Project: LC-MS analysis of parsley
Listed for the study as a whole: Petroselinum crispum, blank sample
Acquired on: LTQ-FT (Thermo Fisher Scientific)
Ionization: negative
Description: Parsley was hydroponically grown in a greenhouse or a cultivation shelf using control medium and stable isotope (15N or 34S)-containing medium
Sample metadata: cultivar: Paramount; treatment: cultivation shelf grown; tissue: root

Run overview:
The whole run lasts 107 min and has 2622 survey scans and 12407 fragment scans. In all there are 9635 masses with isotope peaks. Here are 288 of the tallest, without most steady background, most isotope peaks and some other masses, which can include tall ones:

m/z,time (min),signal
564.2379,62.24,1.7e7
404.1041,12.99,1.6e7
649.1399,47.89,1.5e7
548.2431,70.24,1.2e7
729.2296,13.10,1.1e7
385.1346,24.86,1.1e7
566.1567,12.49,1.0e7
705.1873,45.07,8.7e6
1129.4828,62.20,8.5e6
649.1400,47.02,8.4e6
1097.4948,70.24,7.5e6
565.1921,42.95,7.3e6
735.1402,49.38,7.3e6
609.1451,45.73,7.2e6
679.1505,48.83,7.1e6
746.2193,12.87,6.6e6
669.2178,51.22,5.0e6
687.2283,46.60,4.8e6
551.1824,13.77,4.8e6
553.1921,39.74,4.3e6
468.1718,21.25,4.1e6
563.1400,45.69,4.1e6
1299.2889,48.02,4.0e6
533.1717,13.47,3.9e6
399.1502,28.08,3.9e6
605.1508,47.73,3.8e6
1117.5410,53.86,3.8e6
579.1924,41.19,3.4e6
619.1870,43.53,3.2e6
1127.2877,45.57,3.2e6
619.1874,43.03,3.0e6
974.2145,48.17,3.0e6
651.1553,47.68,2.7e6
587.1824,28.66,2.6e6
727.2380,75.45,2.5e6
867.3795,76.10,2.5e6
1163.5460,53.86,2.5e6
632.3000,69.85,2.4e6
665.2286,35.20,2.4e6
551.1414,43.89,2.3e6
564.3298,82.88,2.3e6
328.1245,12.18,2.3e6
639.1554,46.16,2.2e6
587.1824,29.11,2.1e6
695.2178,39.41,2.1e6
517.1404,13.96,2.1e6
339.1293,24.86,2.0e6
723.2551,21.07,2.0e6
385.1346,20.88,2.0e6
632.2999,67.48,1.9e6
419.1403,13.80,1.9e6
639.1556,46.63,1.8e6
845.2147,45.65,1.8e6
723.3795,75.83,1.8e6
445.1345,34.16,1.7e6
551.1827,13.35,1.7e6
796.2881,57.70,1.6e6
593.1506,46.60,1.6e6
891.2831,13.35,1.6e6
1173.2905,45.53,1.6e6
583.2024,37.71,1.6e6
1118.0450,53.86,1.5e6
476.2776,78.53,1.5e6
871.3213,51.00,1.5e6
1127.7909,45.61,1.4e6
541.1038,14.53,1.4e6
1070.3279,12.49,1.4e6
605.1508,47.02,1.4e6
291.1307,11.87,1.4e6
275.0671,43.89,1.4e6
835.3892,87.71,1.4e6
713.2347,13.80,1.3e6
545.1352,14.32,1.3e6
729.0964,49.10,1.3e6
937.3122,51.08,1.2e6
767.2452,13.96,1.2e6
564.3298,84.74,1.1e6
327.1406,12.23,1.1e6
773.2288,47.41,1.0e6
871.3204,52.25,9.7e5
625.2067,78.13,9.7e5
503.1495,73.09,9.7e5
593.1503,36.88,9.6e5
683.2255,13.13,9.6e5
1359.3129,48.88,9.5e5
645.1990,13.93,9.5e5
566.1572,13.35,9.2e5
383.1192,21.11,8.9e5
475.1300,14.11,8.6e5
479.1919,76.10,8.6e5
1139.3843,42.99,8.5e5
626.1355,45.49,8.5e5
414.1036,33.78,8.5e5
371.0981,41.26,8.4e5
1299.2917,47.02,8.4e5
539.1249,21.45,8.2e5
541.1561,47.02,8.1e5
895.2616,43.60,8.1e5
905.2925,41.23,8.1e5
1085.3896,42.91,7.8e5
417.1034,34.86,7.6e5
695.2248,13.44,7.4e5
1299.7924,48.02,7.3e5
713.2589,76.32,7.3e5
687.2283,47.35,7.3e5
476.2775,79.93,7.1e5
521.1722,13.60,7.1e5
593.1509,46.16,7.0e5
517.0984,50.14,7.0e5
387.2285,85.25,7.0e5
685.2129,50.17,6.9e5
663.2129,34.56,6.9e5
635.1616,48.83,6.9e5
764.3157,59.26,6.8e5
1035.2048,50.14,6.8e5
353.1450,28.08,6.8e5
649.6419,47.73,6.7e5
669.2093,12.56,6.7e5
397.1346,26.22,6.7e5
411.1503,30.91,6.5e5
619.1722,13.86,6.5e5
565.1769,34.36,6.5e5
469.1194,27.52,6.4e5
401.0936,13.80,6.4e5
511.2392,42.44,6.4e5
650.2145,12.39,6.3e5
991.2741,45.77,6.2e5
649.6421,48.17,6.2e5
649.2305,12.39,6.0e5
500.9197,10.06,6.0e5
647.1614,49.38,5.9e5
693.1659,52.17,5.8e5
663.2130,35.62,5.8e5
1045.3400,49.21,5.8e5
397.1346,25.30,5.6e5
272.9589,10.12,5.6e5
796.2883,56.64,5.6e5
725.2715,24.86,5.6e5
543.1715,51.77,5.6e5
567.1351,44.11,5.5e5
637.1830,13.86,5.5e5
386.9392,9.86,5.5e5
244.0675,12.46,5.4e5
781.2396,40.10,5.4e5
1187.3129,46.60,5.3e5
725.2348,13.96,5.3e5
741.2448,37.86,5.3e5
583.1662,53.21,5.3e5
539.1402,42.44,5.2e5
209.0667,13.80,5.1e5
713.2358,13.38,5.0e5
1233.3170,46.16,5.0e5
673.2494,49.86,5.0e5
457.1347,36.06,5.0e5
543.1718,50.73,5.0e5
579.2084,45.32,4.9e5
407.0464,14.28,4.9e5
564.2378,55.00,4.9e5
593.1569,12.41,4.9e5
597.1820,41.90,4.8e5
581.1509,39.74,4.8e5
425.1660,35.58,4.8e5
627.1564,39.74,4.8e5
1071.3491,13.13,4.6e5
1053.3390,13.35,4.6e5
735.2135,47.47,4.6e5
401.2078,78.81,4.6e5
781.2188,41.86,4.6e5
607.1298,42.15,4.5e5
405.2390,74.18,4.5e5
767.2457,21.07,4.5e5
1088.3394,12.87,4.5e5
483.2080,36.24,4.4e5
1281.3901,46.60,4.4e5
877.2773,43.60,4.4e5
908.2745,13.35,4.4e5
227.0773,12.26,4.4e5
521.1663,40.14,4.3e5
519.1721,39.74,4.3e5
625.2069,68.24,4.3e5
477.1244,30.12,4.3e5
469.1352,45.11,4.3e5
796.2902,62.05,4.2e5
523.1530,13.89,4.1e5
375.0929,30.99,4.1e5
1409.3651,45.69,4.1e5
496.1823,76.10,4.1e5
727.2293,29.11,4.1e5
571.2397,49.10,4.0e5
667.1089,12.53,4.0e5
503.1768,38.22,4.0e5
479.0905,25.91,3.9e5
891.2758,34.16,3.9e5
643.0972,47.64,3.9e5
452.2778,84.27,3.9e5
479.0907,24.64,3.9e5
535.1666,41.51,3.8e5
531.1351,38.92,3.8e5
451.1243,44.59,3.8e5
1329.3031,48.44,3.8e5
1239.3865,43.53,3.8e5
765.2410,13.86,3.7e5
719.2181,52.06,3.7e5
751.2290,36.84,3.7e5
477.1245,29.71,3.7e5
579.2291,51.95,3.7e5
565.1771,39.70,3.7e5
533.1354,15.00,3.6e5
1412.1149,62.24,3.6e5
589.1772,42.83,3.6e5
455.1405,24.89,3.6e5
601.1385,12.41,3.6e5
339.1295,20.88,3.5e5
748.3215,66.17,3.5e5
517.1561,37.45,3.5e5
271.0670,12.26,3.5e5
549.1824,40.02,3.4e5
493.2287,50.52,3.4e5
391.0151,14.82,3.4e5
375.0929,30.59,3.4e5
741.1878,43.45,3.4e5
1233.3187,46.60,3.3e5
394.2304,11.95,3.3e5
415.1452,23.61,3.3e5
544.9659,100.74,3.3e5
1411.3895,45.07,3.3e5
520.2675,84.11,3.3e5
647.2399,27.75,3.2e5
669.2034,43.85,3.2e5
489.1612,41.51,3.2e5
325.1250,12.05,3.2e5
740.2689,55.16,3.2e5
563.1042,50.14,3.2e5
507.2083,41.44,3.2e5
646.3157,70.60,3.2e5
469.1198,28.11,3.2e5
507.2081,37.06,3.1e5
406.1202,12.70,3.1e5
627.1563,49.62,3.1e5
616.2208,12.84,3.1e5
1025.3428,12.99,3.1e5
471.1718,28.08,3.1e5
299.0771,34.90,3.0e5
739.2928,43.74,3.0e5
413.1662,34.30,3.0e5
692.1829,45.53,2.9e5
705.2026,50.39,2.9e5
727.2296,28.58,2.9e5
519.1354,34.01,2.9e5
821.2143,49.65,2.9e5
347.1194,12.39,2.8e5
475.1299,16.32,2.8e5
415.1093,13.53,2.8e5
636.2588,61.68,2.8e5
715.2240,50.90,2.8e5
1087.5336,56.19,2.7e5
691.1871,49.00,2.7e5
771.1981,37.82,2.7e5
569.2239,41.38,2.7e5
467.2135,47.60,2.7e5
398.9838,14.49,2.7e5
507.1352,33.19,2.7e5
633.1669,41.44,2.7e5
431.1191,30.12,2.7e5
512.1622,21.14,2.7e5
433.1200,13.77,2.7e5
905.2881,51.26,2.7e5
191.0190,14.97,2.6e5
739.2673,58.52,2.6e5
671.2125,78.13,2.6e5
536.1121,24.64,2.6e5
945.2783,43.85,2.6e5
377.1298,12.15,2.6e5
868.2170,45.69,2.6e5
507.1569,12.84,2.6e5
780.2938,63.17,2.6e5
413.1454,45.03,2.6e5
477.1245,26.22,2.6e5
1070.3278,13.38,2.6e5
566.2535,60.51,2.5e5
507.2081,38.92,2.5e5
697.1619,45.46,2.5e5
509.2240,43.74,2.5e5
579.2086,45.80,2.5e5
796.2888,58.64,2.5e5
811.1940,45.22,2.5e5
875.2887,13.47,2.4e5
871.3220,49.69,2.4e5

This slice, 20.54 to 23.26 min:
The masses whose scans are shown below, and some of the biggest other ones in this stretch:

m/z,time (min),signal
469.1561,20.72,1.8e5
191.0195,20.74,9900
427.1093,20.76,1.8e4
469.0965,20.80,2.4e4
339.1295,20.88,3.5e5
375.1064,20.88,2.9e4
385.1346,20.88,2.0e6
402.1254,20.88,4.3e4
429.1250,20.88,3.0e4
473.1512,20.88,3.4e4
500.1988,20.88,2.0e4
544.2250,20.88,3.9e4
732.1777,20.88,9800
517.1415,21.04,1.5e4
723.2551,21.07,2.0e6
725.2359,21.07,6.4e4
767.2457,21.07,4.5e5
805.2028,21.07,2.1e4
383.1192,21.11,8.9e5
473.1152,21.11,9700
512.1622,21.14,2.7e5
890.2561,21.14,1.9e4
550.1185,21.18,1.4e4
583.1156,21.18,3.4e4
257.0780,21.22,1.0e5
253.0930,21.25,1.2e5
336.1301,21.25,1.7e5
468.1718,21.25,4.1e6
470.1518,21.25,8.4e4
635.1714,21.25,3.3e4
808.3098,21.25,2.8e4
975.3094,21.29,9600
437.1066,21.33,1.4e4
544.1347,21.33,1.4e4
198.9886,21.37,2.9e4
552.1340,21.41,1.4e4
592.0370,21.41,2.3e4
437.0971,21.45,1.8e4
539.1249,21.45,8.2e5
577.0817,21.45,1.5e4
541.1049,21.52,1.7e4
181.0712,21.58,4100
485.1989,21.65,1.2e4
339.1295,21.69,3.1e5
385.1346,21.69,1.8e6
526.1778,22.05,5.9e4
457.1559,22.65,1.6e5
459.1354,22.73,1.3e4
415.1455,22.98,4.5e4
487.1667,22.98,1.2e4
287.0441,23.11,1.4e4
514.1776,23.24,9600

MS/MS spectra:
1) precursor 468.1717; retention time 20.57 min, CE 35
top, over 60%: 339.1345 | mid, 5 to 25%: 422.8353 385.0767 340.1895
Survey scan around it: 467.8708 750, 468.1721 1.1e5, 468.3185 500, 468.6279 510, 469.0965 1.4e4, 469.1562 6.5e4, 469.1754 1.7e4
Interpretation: Formula candidates: C26H25F3N3S-, score 0.45. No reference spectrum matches.

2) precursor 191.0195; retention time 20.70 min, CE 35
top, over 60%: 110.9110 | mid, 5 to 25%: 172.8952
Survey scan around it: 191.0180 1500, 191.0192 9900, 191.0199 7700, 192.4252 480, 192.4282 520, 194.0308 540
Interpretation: Tentative composition C6H7O7-. This scan alone may not settle the call. Some main peaks are unassigned, so the spectrum may be mixed.

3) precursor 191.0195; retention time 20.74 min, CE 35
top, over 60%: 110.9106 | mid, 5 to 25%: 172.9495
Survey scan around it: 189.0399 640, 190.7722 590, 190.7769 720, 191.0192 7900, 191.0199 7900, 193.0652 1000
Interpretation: Tentative composition C6H7O7-. Some main peaks are unassigned, so the spectrum may be mixed. The spectrum may be mixed.

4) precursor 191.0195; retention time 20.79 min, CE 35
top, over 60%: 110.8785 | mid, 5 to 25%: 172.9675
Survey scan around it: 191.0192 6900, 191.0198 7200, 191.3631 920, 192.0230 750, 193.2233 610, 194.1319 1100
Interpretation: Tentative composition C6H7O7-. This scan alone may not settle the call. Some main peaks are unassigned, so the spectrum may be mixed. The spectrum may be mixed.

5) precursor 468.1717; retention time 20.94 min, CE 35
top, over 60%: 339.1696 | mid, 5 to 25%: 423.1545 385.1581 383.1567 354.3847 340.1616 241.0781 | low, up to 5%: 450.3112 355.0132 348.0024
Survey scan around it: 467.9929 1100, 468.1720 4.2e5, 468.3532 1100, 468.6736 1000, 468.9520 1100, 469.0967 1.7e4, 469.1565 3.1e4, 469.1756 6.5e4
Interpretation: Formula candidates: C18H30NO13-, score 0.80. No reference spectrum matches.

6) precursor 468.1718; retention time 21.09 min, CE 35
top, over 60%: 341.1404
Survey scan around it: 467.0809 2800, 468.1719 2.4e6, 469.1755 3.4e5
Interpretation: Formula candidates: C22H32NO6P2-, score 0.09. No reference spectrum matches.

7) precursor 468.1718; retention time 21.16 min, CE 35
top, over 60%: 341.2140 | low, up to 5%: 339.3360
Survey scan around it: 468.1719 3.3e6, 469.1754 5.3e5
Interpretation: Formula candidates: C30H27ClNO2-, score 0.09. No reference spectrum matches.

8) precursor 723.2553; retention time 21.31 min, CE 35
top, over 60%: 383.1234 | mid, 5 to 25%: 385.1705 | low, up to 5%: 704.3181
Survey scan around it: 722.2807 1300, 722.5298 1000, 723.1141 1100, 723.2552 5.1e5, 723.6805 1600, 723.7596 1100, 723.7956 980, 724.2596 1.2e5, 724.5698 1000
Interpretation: Formula candidates: C40H39N2O11-, score 0.24. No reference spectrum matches.

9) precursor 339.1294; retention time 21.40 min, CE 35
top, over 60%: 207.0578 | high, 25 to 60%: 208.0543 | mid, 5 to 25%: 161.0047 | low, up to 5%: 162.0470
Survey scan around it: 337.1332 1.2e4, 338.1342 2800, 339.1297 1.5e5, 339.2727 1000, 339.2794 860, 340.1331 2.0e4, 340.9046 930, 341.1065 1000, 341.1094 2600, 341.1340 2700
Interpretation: Tentative composition C13H23O10-. This scan alone may not settle the call. Some main peaks are unassigned, so the spectrum may be mixed.

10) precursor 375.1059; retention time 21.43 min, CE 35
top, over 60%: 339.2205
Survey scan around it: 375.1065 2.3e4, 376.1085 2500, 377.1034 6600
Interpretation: Tentative composition C13H24ClO10-. This ion alone may not settle the call. Some main peaks are unassigned, so the spectrum may be mixed.

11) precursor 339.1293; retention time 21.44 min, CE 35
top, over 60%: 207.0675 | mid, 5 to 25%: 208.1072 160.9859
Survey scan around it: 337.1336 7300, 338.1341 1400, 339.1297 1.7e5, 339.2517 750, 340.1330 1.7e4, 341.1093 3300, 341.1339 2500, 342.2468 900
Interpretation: Tentative composition C13H23O10-. This scan alone may not settle the call.

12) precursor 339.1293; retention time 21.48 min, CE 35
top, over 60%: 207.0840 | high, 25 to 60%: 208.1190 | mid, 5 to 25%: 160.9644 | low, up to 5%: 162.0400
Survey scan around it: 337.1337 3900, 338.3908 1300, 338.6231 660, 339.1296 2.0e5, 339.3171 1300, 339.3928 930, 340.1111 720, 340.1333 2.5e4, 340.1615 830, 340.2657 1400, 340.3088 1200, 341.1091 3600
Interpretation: Tentative composition C13H23O10-. This scan alone may not settle the call. Some main peaks are unassigned, so the spectrum may be mixed.

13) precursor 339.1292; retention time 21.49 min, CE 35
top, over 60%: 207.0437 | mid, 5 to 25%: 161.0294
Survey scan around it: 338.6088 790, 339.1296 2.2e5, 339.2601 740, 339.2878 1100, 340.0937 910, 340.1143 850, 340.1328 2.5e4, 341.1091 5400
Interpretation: Tentative composition C13H23O10-. This scan alone may not settle the call. Some main peaks are unassigned, so the spectrum may be mixed.

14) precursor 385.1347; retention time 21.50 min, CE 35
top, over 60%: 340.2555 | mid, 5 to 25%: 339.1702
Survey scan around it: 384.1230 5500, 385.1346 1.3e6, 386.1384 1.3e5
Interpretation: Tentative composition C14H25O12-. This ion alone may not settle the call. Some main peaks are unassigned, so the spectrum may be mixed.

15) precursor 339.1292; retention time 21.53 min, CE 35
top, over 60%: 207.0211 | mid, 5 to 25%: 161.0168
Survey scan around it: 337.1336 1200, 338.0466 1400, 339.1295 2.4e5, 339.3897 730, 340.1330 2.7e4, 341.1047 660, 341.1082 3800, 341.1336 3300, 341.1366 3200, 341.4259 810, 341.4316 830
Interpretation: Tentative composition C13H23O10-. This scan alone may not settle the call. Some main peaks are unassigned, so the spectrum may be mixed.

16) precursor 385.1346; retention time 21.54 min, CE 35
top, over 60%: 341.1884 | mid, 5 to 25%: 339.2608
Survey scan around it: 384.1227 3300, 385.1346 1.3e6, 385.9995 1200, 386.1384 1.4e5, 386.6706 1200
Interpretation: Tentative composition C14H25O12-. This ion alone may not settle the call. Some main peaks are unassigned, so the spectrum may be mixed.

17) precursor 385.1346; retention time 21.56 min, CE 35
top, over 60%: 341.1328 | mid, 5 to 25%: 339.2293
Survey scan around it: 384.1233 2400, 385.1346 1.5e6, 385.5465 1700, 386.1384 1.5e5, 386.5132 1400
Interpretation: Tentative composition C14H25O12-. This ion alone may not settle the call. Some main peaks are unassigned, so the spectrum may be mixed.

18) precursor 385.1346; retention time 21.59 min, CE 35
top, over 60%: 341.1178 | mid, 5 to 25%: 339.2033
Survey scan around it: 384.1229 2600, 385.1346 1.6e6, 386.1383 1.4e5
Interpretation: Tentative composition C14H25O12-. This ion alone may not settle the call. Some main peaks are unassigned, so the spectrum may be mixed.

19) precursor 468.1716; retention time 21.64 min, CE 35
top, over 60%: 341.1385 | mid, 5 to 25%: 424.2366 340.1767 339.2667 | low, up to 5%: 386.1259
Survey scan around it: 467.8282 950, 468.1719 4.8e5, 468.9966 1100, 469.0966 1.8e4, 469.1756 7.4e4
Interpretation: Formula candidates: C22H30NO8S-, score 0.13. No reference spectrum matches.

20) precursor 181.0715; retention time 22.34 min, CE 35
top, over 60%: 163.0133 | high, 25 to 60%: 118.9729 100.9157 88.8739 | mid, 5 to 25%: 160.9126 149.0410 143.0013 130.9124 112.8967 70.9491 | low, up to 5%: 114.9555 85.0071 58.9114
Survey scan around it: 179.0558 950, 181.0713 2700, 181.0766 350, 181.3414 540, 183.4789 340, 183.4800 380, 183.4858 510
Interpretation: Tentative composition C6H13O6-. Some main peaks are unassigned, so the spectrum may be mixed.

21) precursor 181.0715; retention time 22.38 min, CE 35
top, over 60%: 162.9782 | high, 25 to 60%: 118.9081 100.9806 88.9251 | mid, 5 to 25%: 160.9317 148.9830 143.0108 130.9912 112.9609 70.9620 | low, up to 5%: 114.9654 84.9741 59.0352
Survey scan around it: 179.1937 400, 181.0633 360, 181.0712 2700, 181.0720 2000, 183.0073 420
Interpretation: Tentative composition C6H13O6-. Some main peaks are unassigned, so the spectrum may be mixed.

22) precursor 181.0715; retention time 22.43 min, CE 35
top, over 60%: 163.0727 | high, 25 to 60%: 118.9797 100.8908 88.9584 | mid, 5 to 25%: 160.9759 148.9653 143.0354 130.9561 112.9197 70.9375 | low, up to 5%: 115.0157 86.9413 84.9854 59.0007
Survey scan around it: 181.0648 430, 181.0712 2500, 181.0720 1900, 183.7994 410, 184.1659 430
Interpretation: Tentative composition C6H13O6-. Some main peaks are unassigned, so the spectrum may be mixed.

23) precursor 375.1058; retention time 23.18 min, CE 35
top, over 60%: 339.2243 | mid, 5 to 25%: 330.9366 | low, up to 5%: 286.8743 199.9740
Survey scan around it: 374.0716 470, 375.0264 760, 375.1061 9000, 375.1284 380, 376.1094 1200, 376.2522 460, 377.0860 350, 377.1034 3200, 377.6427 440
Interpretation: Tentative composition C13H24ClO10-. This ion alone may not settle the call. Some main peaks are unassigned, so the spectrum may be mixed.

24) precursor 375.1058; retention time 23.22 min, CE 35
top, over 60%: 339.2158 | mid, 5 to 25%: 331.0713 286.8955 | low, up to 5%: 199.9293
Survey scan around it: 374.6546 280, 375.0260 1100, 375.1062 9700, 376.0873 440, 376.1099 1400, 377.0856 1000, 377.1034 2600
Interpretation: Tentative composition C13H24ClO10-. This ion alone may not settle the call. Some main peaks are unassigned, so the spectrum may be mixed.

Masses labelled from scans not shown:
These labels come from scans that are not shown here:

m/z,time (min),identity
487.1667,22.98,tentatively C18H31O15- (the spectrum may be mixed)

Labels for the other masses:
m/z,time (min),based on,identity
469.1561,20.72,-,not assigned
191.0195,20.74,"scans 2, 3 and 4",tentatively C6H7O7- (the spectrum may be mixed)
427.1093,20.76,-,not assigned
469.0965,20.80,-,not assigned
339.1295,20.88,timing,probably [M-H]- of the molecule that gives 375.1064 (tentatively C13H24O10)
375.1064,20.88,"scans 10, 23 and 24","tentatively C13H24ClO10- (the spectrum may be mixed), which with 339.1295, 385.1346 and 402.1254 fits [M+Cl]- of C13H24O10"
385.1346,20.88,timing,probably [M+HCOO]- of the molecule that gives 375.1064 (tentatively C13H24O10)
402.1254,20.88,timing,probably [M+NO3]- of the molecule that gives 375.1064 (tentatively C13H24O10)
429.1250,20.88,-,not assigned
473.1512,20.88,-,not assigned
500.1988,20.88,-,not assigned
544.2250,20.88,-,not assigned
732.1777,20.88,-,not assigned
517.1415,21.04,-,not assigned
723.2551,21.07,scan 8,not assigned
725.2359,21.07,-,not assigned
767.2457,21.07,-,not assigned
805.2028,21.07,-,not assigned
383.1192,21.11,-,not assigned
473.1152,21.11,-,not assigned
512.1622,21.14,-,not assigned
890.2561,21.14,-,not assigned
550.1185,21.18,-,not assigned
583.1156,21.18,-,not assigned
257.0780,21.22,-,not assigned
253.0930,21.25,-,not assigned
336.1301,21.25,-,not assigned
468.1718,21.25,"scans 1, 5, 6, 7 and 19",not assigned
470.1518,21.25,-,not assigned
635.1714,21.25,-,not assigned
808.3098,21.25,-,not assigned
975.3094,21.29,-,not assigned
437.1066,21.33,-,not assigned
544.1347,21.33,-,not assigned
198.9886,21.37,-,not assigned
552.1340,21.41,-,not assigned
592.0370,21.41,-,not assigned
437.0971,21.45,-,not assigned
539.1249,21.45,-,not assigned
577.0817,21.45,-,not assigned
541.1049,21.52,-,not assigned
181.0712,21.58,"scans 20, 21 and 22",tentatively C6H13O6- (the spectrum may be mixed)
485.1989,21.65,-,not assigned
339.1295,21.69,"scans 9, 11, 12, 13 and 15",tentatively C13H23O10- (the spectrum may be mixed)
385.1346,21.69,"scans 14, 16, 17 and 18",tentatively C14H25O12- (the spectrum may be mixed)
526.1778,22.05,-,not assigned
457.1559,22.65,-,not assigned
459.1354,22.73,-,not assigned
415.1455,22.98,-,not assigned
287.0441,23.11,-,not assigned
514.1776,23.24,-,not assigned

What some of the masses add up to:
- At 20.88 min, 4 masses probably come from one molecule, C13H24O10: 375.1064 [M+Cl]-, 339.1295 [M-H]-, 385.1346 [M+HCOO]- and 402.1254 [M+NO3]-.